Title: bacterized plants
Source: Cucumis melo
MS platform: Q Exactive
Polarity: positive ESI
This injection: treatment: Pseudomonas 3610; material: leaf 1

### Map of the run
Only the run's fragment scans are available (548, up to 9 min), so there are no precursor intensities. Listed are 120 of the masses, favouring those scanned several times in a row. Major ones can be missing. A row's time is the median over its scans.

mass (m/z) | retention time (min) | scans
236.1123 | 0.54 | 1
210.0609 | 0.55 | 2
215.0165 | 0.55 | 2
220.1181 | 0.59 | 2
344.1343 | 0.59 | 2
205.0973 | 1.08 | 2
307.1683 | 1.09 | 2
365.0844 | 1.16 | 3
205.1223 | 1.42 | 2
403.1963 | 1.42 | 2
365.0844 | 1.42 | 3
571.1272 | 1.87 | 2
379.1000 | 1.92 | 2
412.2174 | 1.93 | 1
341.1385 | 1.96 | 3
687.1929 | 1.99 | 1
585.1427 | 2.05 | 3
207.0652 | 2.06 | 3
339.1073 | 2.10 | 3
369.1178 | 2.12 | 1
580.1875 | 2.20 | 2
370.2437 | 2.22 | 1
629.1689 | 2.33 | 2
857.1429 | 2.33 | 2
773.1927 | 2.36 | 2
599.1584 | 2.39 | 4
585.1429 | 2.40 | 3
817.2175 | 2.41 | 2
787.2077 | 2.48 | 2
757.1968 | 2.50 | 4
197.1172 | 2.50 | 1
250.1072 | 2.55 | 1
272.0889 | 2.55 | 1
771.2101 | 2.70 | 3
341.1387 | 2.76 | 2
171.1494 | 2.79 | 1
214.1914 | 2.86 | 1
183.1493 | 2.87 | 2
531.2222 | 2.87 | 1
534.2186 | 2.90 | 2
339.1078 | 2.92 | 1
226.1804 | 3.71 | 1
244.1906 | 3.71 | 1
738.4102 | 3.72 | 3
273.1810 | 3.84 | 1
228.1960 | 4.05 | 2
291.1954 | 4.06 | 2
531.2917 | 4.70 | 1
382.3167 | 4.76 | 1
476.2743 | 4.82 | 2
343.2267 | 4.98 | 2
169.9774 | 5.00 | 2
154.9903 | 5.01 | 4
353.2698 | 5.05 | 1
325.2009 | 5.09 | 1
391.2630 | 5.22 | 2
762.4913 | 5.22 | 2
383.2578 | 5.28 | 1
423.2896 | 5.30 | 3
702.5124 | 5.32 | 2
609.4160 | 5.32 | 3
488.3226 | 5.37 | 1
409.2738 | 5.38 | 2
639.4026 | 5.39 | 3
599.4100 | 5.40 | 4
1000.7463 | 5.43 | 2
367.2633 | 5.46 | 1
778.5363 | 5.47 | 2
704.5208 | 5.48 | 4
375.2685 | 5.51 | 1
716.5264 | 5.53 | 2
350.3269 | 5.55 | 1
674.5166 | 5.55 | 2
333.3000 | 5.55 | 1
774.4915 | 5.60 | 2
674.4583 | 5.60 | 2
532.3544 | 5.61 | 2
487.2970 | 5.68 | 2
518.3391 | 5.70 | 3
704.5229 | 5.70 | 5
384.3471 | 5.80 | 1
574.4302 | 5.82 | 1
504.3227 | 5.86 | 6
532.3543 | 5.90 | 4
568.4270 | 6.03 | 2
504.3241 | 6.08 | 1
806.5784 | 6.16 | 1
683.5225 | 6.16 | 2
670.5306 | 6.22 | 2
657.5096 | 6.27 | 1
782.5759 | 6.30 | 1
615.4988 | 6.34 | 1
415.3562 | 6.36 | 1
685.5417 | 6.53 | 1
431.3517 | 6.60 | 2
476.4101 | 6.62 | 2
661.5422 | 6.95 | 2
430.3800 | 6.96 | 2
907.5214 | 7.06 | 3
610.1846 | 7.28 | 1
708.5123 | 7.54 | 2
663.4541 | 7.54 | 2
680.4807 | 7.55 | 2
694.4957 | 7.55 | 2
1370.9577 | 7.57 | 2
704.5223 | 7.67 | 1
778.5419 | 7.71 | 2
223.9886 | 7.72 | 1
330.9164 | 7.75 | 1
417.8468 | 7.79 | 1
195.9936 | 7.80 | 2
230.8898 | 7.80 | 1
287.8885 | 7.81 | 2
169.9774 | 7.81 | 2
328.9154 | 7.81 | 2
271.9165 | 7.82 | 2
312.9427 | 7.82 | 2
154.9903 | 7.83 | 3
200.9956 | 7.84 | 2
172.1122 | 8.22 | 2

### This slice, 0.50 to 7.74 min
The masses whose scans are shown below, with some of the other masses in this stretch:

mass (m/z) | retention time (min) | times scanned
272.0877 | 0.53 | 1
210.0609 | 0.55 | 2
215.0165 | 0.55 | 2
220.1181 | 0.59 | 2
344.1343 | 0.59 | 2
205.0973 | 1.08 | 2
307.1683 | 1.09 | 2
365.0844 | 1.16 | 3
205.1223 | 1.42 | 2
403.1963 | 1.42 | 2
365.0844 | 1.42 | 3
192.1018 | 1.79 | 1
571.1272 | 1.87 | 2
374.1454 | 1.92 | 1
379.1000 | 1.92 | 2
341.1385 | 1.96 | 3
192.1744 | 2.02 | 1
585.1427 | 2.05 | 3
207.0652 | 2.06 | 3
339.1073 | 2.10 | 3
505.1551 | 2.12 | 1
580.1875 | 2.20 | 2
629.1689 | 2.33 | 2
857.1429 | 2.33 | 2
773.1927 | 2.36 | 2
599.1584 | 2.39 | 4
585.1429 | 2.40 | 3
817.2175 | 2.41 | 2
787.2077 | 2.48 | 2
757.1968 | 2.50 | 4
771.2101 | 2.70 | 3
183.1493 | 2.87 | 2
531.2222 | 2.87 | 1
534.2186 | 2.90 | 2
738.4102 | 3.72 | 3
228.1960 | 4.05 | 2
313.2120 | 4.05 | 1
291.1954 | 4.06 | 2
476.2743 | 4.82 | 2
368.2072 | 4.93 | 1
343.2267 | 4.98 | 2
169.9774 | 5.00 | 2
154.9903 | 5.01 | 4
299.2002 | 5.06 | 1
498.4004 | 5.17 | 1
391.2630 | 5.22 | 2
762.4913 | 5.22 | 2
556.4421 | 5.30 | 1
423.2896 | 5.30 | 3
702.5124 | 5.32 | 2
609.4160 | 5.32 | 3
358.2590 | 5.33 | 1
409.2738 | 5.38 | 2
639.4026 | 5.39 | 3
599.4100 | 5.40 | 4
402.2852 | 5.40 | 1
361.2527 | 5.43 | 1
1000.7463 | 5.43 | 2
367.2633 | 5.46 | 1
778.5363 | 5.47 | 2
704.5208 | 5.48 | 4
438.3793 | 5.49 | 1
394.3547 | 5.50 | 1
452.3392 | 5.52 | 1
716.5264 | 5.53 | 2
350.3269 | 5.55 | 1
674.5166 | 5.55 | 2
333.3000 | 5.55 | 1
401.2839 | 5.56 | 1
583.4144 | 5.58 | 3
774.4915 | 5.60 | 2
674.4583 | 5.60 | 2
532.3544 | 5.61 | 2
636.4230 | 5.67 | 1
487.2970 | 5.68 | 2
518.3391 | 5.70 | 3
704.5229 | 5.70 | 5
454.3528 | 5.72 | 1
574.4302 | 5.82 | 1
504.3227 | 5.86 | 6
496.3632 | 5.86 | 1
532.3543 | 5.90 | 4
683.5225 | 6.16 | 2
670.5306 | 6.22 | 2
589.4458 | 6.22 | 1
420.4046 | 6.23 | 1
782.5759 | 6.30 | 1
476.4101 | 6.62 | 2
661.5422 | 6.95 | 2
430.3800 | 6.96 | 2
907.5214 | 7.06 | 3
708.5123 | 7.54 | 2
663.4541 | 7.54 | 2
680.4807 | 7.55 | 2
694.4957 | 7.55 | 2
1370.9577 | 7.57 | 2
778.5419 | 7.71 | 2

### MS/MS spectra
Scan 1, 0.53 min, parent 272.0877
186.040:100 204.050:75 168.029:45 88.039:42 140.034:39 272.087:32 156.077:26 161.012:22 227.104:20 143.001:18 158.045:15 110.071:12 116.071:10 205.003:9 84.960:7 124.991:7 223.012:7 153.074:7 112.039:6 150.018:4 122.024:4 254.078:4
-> C10H14N3O6+; most likely C10H13N3O6 as [M+H]+. No structure assigned. Confidence 0.75. Likely class: Carboxylic acids and derivatives.
Peak formulas, by exact mass:
272.087 C10H14N3O6+ (precursor)
204.050 C7H10NO6+ loss of C3H4N2
186.040 C7H8NO5+ loss of C3H6N2O
168.029 C7H6NO4+
158.045 C6H8NO4+
156.077 C6H10N3O2+
150.018 C7H4NO3+
140.034 C6H6NO3+
116.071 C5H10NO2+
112.039 C5H6NO2+
110.071 C5H8N3+
88.039 C3H6NO2+

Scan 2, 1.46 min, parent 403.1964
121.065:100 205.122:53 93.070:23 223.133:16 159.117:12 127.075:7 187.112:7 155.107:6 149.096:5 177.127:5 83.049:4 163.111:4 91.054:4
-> C19H31O9+; most likely C19H30O9 as [M+H]+. No structure assigned. Confidence 0.84.
Peak formulas, by exact mass:
223.133 C13H19O3+
205.122 C13H17O2+
187.112 C13H15O+
177.127 C12H17O+
159.117 C12H15+
155.107 C9H15O2+
149.096 C10H13O+
127.075 C7H11O2+
121.065 C8H9O+
93.070 C7H9+
83.049 C5H7O+

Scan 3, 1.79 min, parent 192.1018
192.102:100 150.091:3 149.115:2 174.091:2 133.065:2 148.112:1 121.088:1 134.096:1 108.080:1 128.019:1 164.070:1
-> Composition C11H14NO2+; not identified further. Confidence 1.00.
Peak formulas, by exact mass:
192.102 C11H14NO2+ (precursor)
174.091 C11H12NO+ loss of H2O
164.070 C9H10NO2+ loss of C2H4
150.091 C9H12NO+ loss of C2H2O
148.112 C10H14N+ loss of CO2
134.096 C9H12N+ loss of C2H2O2
133.065 C9H9O+ loss of C2H5NO
121.088 C8H11N+•
108.080 C7H10N+ loss of C4H4O2

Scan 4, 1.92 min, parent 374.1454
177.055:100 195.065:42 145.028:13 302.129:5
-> Tentatively COc1cc(C=CC(=O)O)ccc1OC1OC(CO)C(O)C(O)C1O or a related isomer (C16H20O9, [M+NH4]+). Confidence 0.60. Likely class: Organooxygen compounds.
Peak formulas, by exact mass:
195.065 C10H11O4+
177.055 C10H9O3+
145.028 C9H5O2+

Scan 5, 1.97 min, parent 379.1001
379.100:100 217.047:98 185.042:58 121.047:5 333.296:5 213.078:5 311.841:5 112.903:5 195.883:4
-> Comes out with scan 4, and the two masses fit one molecule, C16H20O9, as [M+NH4]+ there and [M+Na]+ here. That would make the ion C16H20NaO9+.
Peak formulas, by exact mass:
379.100 C16H20NaO9+ (precursor)
217.047 C10H10NaO4+
185.042 C6H10NaO5+

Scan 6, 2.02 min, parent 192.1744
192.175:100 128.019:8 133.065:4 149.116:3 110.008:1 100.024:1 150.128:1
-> Mass differences fit C3H6 to 150.128. Fragments with one fitting formula: 150.128 C10H16N+. No formula scored well. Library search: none.

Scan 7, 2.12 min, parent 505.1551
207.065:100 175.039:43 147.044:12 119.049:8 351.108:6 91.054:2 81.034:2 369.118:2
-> Composition C21H29O14+; not identified further. Confidence 1.00. Likely class: Fatty Acyls.
Peak formulas, by exact mass:
351.108 C17H19O8+
207.065 C11H11O4+
175.039 C10H7O3+
147.044 C9H7O2+
119.049 C8H7O+

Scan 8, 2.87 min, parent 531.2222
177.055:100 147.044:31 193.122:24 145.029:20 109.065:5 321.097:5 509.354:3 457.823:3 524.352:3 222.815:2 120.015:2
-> Ion formula probably C28H35O10+. Confidence 0.66.
Peak formulas, by exact mass:
321.097 C16H17O7+
193.122 C12H17O2+
177.055 C10H9O3+
147.044 C9H7O2+
145.029 C9H5O2+
109.065 C7H9O+

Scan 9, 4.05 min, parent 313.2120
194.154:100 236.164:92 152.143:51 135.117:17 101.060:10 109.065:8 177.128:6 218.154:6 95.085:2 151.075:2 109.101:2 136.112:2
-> Best formula C16H28N2O4 as [M+H]+; not identified further.
Peak formulas, by exact mass:
236.164 C14H22NO2+ loss of C2H7NO2
218.154 C14H20NO+
194.154 C12H20NO+
177.128 C12H17O+
152.143 C10H18N+
135.117 C10H15+
109.065 C7H9O+
101.060 C5H9O2+

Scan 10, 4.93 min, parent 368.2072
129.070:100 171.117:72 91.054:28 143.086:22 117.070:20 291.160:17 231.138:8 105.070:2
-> Composition C19H30NO6+; not identified further. Confidence 0.96.
Peak formulas, by exact mass:
291.160 C17H23O4+ loss of C2H7NO2
231.138 C15H19O2+
171.117 C13H15+
143.086 C11H11+
129.070 C10H9+
117.070 C9H9+
91.054 C7H7+

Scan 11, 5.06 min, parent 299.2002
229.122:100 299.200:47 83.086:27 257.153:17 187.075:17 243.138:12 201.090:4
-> Composition C20H27O2+; not identified further. Confidence 1.00.
Peak formulas, by exact mass:
299.200 C20H27O2+ (precursor)
257.153 C17H21O2+ loss of C3H6
243.138 C16H19O2+ loss of C4H8
229.122 C15H17O2+ loss of C5H10
201.090 C13H13O2+ loss of C7H14
187.075 C12H11O2+
83.086 C6H11+

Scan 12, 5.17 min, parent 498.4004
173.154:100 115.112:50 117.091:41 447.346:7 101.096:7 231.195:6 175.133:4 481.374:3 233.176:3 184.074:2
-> C25H56NO8+; most likely C25H52O8 as [M+NH4]+. No structure assigned. Confidence 0.99.
Peak formulas, by exact mass:
231.195 C13H27O3+
173.154 C10H21O2+
117.091 C6H13O2+
115.112 C7H15O+
101.096 C6H13O+

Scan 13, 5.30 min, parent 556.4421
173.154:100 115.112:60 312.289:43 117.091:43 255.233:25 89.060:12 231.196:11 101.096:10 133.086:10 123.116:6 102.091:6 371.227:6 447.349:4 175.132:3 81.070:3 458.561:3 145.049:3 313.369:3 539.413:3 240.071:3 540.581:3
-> C28H62NO9+; most likely C28H58O9 as [M+NH4]+. No structure assigned. Confidence 0.95. Likely class: Organooxygen compounds.
Peak formulas, by exact mass:
371.227 C16H35O9+
255.233 C16H31O2+
231.196 C13H27O3+
173.154 C10H21O2+
133.086 C6H13O3+
123.116 C9H15+
117.091 C6H13O2+
115.112 C7H15O+
101.096 C6H13O+
89.060 C4H9O2+
Ranked candidates for C28H58O9 [M+NH4]+:
0.26 CCCCOCC(C)OCC(C)OCC(C)OCC(C)OCC(C)OCC(C)OCC(C)OCC(C)O
0.06 CCCCOC(C)COC(C)COC(C)COC(C)COC(C)COC(C)COC(C)COC(C)CO
0.68 something else

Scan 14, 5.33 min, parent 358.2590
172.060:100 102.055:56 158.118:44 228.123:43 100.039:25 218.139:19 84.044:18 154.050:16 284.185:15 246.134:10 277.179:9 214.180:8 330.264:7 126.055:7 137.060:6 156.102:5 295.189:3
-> C19H36NO5+; most likely C19H35NO5 as [M+H]+. No structure assigned. Confidence 0.91. Likely class: Carboxylic acids and derivatives.
Peak formulas, by exact mass:
330.264 C18H36NO4+ loss of CO
284.185 C15H26NO4+ loss of C4H10O
277.179 C17H25O3+
246.134 C11H20NO5+
228.123 C11H18NO4+
218.139 C10H20NO4+
214.180 C12H24NO2+
172.060 C7H10NO4+
158.118 C8H16NO2+
156.102 C8H14NO2+
154.050 C7H8NO3+
137.060 C8H9O2+
126.055 C6H8NO2+
102.055 C4H8NO2+
100.039 C4H6NO2+
84.044 C4H6NO+

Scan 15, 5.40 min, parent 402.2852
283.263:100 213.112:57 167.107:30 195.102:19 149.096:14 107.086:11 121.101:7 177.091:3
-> Ion formula probably C21H40NO6+. Confidence 0.66.
Peak formulas, by exact mass:
283.263 C18H35O2+
213.112 C11H17O4+
195.102 C11H15O3+
167.107 C10H15O2+
149.096 C10H13O+
121.101 C9H13+
107.086 C8H11+

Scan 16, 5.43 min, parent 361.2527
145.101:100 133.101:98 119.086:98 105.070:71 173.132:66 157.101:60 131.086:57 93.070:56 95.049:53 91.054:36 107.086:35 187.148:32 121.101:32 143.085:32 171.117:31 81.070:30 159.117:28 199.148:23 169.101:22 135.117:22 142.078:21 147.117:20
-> Formula only (level 4): ion C26H33O+; adduct uncertain.
Peak formulas, by exact mass:
199.148 C15H19+
187.148 C14H19+
173.132 C13H17+
171.117 C13H15+
169.101 C13H13+
159.117 C12H15+
157.101 C12H13+
147.117 C11H15+
145.101 C11H13+
143.085 C11H11+
142.078 C11H10+•
135.117 C10H15+
133.101 C10H13+
131.086 C10H11+
121.101 C9H13+
119.086 C9H11+
107.086 C8H11+
105.070 C8H9+
95.049 C6H7O+
93.070 C7H9+
91.054 C7H7+
81.070 C6H9+

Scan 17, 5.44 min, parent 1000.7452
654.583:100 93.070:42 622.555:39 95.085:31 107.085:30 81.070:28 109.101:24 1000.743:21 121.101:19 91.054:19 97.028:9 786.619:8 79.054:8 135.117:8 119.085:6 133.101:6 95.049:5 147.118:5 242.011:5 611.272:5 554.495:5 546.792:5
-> Fragments with one fitting formula: 135.117 C10H15+, 133.101 C10H13+, 121.101 C9H13+, 119.085 C9H11+, 109.101 C8H13+, 107.085 C8H11+, 97.028 C5H5O2+, 95.085 C7H11+, 95.049 C6H7O+, 93.070 C7H9+, 91.054 C7H7+, 81.070 C6H9+, 79.054 C6H7+. Often a marker: 91.054 (benzyl or tropylium); isomers are possible. No formula scored well. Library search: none.

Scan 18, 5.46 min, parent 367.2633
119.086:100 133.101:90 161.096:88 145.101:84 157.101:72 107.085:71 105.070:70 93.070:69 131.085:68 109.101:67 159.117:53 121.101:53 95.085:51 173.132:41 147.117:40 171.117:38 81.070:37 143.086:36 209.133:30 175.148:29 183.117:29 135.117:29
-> Composition C25H35O2+; not identified further. Confidence 0.99. Likely class: Prenol lipids.
Peak formulas, by exact mass:
209.133 C16H17+
183.117 C14H15+
175.148 C13H19+
173.132 C13H17+
171.117 C13H15+
161.096 C11H13O+
159.117 C12H15+
157.101 C12H13+
147.117 C11H15+
145.101 C11H13+
143.086 C11H11+
135.117 C10H15+
133.101 C10H13+
131.085 C10H11+
121.101 C9H13+
119.086 C9H11+
109.101 C8H13+
107.085 C8H11+
105.070 C8H9+
95.085 C7H11+
93.070 C7H9+
81.070 C6H9+
Ranked candidates:
0.19 CC(C=O)=CC=CC=C(C)C=CC=C(C)C=CC1C(C)=CC(O)CC1(C)C as [M+H]+
0.08 CC(C=O)=CC=CC=C(C)C=CC=C(C)C=CC1(O)C(C)(C)CCCC1(C)O as [M+H-H2O]+
0.73 something else

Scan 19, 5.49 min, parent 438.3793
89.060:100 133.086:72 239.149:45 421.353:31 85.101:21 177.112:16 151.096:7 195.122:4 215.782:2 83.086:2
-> C23H52NO6+; most likely C23H48O6 as [M+NH4]+. No structure assigned. Confidence 0.98. Likely class: Organooxygen compounds.
Peak formulas, by exact mass:
421.353 C23H49O6+ loss of NH3
239.149 C10H23O6+
151.096 C6H15O4+
85.101 C6H13+

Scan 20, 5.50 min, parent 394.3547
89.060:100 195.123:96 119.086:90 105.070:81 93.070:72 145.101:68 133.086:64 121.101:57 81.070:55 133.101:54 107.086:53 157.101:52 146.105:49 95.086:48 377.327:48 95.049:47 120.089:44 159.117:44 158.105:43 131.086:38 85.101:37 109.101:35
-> Fragments with one fitting formula: 159.117 C12H15+, 157.101 C12H13+, 145.101 C11H13+, 133.101 C10H13+, 133.086 C6H13O3+, 131.086 C10H11+, 121.101 C9H13+, 119.086 C9H11+, 109.101 C8H13+, 107.086 C8H11+, 105.070 C8H9+, 95.086 C7H11+, 95.049 C6H7O+, 93.070 C7H9+, 89.060 C4H9O2+, 85.101 C6H13+, 81.070 C6H9+. Often a marker: 133.086 (polyethylene glycol unit), 89.060 (polyethylene glycol unit); isomers are possible. No formula scored well. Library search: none.

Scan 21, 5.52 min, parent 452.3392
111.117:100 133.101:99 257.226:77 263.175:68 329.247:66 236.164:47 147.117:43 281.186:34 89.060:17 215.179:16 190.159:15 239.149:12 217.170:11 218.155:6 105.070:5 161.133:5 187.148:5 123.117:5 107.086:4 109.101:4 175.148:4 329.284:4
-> Fragments with one fitting formula: 147.117 C11H15+, 133.101 C10H13+, 111.117 C8H15+, 105.070 C8H9+, 89.060 C4H9O2+. Often a marker: 89.060 (polyethylene glycol unit); isomers are possible. No formula scored well. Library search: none.

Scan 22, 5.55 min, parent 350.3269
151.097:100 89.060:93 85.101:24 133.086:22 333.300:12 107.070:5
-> C19H44NO4+; most likely C19H40O4 as [M+NH4]+. No structure assigned. Confidence 0.93. Likely class: Organooxygen compounds.
Peak formulas, by exact mass:
333.300 C19H41O4+ loss of NH3
151.097 C6H15O4+
107.070 C4H11O3+
85.101 C6H13+
Ranked candidates for C19H40O4 [M+NH4]+:
0.50 2-[2-(2-tridecoxyethoxy)ethoxy]ethanol, CCCCCCCCCCCCCOCCOCCOCCO
0.09 2-[2-(2-tridecan-2-yloxyethoxy)ethoxy]ethanol, CCCCCCCCCCCC(C)OCCOCCOCCO
0.41 something else

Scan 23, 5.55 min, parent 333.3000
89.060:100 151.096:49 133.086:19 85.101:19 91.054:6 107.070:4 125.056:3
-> Comes out with scan 22, and together they fit one molecule, C19H40O4, as [M+NH4]+ there and [M+H]+ here. Tentatively 2-[2-(2-tridecoxyethoxy)ethoxy]ethanol, CCCCCCCCCCCCCOCCOCCOCCO or a related isomer (C19H40O4, [M+H]+). Confidence 0.62. Likely class: Organooxygen compounds.
Peak formulas, by exact mass:
151.096 C6H15O4+
107.070 C4H11O3+
91.054 C7H7+
85.101 C6H13+

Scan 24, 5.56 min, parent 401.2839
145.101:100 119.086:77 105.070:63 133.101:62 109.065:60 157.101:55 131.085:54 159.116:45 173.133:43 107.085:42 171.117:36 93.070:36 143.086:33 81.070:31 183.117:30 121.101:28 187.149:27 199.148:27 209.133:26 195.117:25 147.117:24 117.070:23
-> The ion is best explained as C29H37O+.
Peak formulas, by exact mass:
209.133 C16H17+
199.148 C15H19+
195.117 C15H15+
187.149 C14H19+
183.117 C14H15+
173.133 C13H17+
171.117 C13H15+
159.116 C12H15+
157.101 C12H13+
147.117 C11H15+
145.101 C11H13+
143.086 C11H11+
133.101 C10H13+
131.085 C10H11+
121.101 C9H13+
119.086 C9H11+
117.070 C9H9+
109.065 C7H9O+
107.085 C8H11+
105.070 C8H9+
93.070 C7H9+
81.070 C6H9+

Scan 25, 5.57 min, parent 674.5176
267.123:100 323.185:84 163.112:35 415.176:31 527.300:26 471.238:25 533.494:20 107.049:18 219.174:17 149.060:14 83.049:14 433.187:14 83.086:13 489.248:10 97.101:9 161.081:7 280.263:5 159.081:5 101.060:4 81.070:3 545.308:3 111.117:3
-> Fragments with one fitting formula: 163.112 C11H15O+, 161.081 C7H13O4+, 107.049 C7H7O+, 97.101 C7H13+, 83.086 C6H11+, 83.049 C5H7O+. No formula scored well. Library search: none.

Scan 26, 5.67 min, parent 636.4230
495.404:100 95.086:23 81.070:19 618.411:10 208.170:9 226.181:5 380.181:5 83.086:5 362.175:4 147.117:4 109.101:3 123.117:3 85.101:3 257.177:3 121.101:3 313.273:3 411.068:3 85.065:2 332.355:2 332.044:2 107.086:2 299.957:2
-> Composition C32H63NO9P+; not identified further. Confidence 0.98.
Peak formulas, by exact mass:
495.404 C30H55O5+
226.181 C13H24NO2+
208.170 C13H22NO+
95.086 C7H11+
83.086 C6H11+
81.070 C6H9+

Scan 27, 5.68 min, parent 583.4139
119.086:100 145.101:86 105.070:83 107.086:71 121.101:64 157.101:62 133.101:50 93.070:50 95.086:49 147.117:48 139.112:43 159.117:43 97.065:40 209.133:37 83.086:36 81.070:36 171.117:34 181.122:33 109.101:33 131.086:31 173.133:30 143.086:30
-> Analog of Astaxanthin (CC(C=CC=C(C)C=CC1C(C)C(=O)C(=O)CC1(C)C)=CC=CC=C(C)C=CC=C(C)C=CC1C(C)C(=O)C(=O)CC1(C)C); mass difference -13.9793, +H2 -O. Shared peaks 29, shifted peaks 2. Formula C40H54O3, [M+H]+. The formula is firmer than the structure.
Peak formulas, by exact mass:
209.133 C16H17+
173.133 C13H17+
171.117 C13H15+
159.117 C12H15+
157.101 C12H13+
147.117 C11H15+
145.101 C11H13+
143.086 C11H11+
133.101 C10H13+
131.086 C10H11+
121.101 C9H13+
119.086 C9H11+
109.101 C8H13+
107.086 C8H11+
105.070 C8H9+
97.065 C6H9O+
95.086 C7H11+
93.070 C7H9+
83.086 C6H11+
81.070 C6H9+

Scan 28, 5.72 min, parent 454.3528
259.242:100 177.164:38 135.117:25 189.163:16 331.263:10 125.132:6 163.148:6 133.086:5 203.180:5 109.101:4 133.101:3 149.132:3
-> Composition C26H48NO5+; not identified further. Confidence 0.96.
Peak formulas, by exact mass:
259.242 C19H31+
203.180 C15H23+
189.163 C14H21+
177.164 C13H21+
163.148 C12H19+
135.117 C10H15+
125.132 C9H17+

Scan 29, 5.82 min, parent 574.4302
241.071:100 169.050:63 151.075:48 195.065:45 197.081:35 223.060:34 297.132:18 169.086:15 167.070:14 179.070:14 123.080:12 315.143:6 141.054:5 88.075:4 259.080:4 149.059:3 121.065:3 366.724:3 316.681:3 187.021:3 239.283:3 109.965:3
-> C31H60NO8+; most likely C31H56O8 as [M+NH4]+. No structure assigned. Confidence 0.92.
Peak formulas, by exact mass:
315.143 C15H23O7+
297.132 C15H21O6+
241.071 C11H13O6+
223.060 C11H11O5+
197.081 C10H13O4+
195.065 C10H11O4+
179.070 C10H11O3+
169.086 C9H13O3+
169.050 C8H9O4+
167.070 C9H11O3+
151.075 C9H11O2+
141.054 C7H9O3+
123.080 C8H11O+

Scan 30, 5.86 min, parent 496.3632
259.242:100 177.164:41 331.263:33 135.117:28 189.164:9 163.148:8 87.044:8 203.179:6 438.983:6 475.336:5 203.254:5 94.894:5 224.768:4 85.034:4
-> C28H50NO6+; most likely C28H46O6 as [M+NH4]+. No structure assigned. Confidence 0.97.
Peak formulas, by exact mass:
331.263 C22H35O2+
259.242 C19H31+
203.179 C15H23+
189.164 C14H21+
177.164 C13H21+
163.148 C12H19+
135.117 C10H15+
87.044 C4H7O2+

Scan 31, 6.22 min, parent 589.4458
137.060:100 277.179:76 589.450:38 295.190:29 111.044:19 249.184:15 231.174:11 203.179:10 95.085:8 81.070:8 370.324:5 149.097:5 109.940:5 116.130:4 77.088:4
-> Precursor ion composition C36H61O6+; no structure assigned.
Peak formulas, by exact mass:
589.450 C36H61O6+ (precursor)
295.190 C17H27O4+
277.179 C17H25O3+
249.184 C16H25O2+
231.174 C16H23O+
203.179 C15H23+
149.097 C10H13O+
137.060 C8H9O2+
111.044 C6H7O2+
95.085 C7H11+
81.070 C6H9+

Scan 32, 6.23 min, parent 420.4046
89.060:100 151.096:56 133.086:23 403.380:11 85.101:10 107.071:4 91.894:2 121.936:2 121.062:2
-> Tentatively 2-[2-(2-octadecoxyethoxy)ethoxy]ethanol, CCCCCCCCCCCCCCCCCCOCCOCCOCCO or a related isomer (C24H50O4, [M+NH4]+). Confidence 0.66. Likely class: Organooxygen compounds.
Peak formulas, by exact mass:
151.096 C6H15O4+
85.101 C6H13+

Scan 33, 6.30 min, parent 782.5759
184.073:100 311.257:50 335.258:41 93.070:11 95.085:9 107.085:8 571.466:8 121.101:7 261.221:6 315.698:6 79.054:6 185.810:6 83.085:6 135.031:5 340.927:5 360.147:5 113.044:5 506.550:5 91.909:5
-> Fragments with one fitting formula: 135.031 C5H3N4O+, 121.101 C9H13+, 107.085 C8H11+, 95.085 C7H11+, 93.070 C7H9+, 83.085 C6H11+, 79.054 C6H7+. No formula scored well. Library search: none.

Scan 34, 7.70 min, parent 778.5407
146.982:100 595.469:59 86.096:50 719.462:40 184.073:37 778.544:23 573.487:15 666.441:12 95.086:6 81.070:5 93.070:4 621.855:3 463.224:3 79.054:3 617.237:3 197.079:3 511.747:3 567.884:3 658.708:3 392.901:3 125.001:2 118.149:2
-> Fragments with one fitting formula: 95.086 C7H11+, 86.096 C5H12N+. No formula scored well. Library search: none.

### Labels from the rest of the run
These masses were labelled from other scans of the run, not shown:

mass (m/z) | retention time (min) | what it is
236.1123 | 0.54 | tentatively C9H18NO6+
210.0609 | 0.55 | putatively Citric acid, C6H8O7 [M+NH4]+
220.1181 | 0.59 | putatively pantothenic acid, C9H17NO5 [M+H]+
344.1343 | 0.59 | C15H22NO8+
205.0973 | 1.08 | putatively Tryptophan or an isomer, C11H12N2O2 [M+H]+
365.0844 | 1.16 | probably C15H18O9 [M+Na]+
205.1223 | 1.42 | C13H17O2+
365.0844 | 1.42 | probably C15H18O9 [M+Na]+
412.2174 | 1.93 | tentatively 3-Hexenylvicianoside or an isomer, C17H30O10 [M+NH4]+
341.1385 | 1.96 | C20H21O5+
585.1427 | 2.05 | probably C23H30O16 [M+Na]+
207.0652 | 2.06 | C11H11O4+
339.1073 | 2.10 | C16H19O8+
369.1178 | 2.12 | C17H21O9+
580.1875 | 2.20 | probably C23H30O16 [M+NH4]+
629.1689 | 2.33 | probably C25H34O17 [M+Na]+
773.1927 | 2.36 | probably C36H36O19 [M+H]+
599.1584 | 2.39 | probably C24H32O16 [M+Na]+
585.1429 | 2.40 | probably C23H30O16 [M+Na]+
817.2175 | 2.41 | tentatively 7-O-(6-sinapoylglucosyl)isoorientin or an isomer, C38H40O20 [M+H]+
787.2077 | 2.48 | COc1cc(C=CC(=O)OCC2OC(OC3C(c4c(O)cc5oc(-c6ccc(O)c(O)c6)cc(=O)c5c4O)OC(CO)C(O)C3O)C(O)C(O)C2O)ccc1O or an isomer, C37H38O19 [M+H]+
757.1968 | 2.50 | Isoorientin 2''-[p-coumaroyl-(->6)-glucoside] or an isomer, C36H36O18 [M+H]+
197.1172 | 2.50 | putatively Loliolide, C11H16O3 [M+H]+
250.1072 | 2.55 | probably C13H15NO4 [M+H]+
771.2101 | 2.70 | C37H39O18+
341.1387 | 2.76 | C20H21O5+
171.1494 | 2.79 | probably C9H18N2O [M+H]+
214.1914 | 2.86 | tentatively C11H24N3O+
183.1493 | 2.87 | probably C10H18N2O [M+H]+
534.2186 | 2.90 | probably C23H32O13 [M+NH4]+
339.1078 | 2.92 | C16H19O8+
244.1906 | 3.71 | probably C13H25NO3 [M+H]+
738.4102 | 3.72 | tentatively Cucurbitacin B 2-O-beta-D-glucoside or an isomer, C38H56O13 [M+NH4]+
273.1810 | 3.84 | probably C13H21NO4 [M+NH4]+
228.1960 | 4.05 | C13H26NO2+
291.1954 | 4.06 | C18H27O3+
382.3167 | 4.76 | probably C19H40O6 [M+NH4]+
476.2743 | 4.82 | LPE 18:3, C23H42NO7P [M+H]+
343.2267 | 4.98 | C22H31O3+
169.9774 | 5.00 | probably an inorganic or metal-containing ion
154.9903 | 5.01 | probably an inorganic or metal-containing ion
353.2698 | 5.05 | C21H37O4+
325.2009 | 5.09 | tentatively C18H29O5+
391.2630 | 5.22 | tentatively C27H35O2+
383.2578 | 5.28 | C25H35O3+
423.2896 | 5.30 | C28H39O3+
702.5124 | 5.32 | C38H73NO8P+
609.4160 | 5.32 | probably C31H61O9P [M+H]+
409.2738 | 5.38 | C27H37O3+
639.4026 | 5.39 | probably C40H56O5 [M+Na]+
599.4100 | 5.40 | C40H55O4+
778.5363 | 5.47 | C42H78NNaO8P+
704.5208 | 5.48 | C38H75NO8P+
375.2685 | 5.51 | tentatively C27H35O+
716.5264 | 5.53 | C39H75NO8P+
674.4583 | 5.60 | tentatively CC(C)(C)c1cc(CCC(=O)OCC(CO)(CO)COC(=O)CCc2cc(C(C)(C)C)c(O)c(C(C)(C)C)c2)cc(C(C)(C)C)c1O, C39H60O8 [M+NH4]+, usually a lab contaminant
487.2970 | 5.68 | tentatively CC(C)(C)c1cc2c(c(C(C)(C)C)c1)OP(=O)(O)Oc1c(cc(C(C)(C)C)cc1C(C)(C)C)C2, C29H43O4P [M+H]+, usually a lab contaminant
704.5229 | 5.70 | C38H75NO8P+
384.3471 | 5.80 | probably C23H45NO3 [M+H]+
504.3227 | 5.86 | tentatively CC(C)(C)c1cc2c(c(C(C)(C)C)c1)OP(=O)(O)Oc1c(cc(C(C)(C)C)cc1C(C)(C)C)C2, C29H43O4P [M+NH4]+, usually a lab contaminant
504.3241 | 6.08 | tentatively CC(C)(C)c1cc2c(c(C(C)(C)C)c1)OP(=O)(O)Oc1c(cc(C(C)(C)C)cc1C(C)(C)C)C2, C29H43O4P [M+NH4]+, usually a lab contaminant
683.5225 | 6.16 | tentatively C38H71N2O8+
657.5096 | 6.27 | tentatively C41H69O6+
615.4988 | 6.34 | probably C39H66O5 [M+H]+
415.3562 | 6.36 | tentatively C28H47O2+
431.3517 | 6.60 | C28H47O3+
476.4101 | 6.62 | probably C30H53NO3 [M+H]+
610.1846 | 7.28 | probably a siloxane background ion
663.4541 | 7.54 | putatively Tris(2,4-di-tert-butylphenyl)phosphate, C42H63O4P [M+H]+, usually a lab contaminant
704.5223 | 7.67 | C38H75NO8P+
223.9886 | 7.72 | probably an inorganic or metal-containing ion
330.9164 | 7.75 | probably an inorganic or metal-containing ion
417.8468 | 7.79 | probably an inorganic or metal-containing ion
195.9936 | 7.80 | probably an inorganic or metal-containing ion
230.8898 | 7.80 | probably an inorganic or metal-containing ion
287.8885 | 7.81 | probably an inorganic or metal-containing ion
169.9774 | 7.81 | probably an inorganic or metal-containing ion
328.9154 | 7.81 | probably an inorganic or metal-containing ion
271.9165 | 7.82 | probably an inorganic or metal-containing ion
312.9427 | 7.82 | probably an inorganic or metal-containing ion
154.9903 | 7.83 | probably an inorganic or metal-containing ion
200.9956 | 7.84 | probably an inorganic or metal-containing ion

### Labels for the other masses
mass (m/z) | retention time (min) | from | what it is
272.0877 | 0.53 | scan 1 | probably C10H13N3O6 [M+H]+
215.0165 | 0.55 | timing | probably [M+Na]+ of the molecule that gives 210.0609 (putatively Citric acid)
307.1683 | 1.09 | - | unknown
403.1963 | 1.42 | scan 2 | probably C19H30O9 [M+H]+
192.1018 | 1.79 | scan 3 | C11H14NO2+
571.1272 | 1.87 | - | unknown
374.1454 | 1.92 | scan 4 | tentatively COc1cc(C=CC(=O)O)ccc1OC1OC(CO)C(O)C(O)C1O or an isomer, C16H20O9 [M+NH4]+
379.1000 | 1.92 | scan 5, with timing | probably [M+Na]+ of the molecule that gives 374.1454 (tentatively COc1cc(C=CC(=O)O)ccc1OC1OC(CO)C(O)C(O)C1O or an isomer)
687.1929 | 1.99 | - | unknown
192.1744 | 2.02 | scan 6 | unknown
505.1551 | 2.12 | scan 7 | C21H29O14+
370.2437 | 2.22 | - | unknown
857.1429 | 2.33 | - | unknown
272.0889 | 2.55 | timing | probably [M+Na]+ of the molecule that gives 250.1072 (C13H15NO4)
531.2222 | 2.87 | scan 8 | tentatively C28H35O10+
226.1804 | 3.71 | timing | probably [M+H-H2O]+ of the molecule that gives 244.1906 (C13H25NO3)
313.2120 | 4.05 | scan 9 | probably C16H28N2O4 [M+H]+
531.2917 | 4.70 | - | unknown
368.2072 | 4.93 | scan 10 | C19H30NO6+
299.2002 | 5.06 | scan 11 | C20H27O2+
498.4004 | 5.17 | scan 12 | probably C25H52O8 [M+NH4]+
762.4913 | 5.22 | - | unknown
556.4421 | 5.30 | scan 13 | probably C28H58O9 [M+NH4]+
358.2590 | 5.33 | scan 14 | probably C19H35NO5 [M+H]+
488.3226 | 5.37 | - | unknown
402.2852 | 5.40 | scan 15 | tentatively C21H40NO6+
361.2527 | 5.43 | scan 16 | C26H33O+
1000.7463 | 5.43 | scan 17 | unknown
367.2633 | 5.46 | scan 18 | C25H35O2+
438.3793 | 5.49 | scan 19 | probably C23H48O6 [M+NH4]+
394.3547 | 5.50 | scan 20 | unknown
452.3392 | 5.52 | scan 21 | unknown
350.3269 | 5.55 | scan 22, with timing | probably [M+NH4]+ of the molecule that gives 333.3000 (tentatively 2-[2-(2-tridecoxyethoxy)ethoxy]ethanol or an isomer), usually a lab contaminant
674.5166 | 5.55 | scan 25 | unknown
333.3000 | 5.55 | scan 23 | tentatively 2-[2-(2-tridecoxyethoxy)ethoxy]ethanol or an isomer, C19H40O4 [M+H]+, usually a lab contaminant
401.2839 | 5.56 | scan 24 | C29H37O+
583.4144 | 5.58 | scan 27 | probably C40H54O3 [M+H]+
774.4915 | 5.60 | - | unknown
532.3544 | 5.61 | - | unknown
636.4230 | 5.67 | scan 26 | C32H63NO9P+
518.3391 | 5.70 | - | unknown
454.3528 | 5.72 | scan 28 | C26H48NO5+
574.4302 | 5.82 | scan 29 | probably C31H56O8 [M+NH4]+
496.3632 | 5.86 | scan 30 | probably C28H46O6 [M+NH4]+
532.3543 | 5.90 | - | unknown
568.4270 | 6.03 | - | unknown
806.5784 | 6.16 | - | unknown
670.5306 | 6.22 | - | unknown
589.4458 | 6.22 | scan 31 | C36H61O6+
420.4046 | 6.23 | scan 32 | tentatively 2-[2-(2-octadecoxyethoxy)ethoxy]ethanol or an isomer, C24H50O4 [M+NH4]+, usually a lab contaminant
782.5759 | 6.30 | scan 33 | unknown
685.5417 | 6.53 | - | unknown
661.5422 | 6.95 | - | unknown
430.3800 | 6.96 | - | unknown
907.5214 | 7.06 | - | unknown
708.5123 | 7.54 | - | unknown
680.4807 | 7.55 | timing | probably [M+NH4]+ of the molecule that gives 663.4541 (putatively Tris(2,4-di-tert-butylphenyl)phosphate), usually a lab contaminant
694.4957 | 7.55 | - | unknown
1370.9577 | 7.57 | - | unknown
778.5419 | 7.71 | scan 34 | unknown
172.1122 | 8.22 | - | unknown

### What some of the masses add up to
- At 0.55 min, 2 masses probably come from one molecule, putatively Citric acid (C6H8O7): 210.0609 [M+NH4]+ and 215.0165 [M+Na]+.
- At 1.92 min, 2 masses probably come from one molecule, tentatively COc1cc(C=CC(=O)O)ccc1OC1OC(CO)C(O)C(O)C1O or an isomer (C16H20O9): 374.1454 [M+NH4]+ and 379.1000 [M+Na]+.
- At 2.55 min, 2 masses probably come from one molecule, C13H15NO4: 250.1072 [M+H]+ and 272.0889 [M+Na]+.
- At 3.71 min, 2 masses probably come from one molecule, C13H25NO3: 244.1906 [M+H]+ and 226.1804 [M+H-H2O]+.
- At 5.55 min, 2 masses probably come from one molecule, tentatively 2-[2-(2-tridecoxyethoxy)ethoxy]ethanol or an isomer (C19H40O4), usually a lab contaminant: 333.3000 [M+H]+ and 350.3269 [M+NH4]+.
- At 7.54 min, 2 masses probably come from one molecule, putatively Tris(2,4-di-tert-butylphenyl)phosphate (C42H63O4P), usually a lab contaminant: 663.4541 [M+H]+ and 680.4807 [M+NH4]+.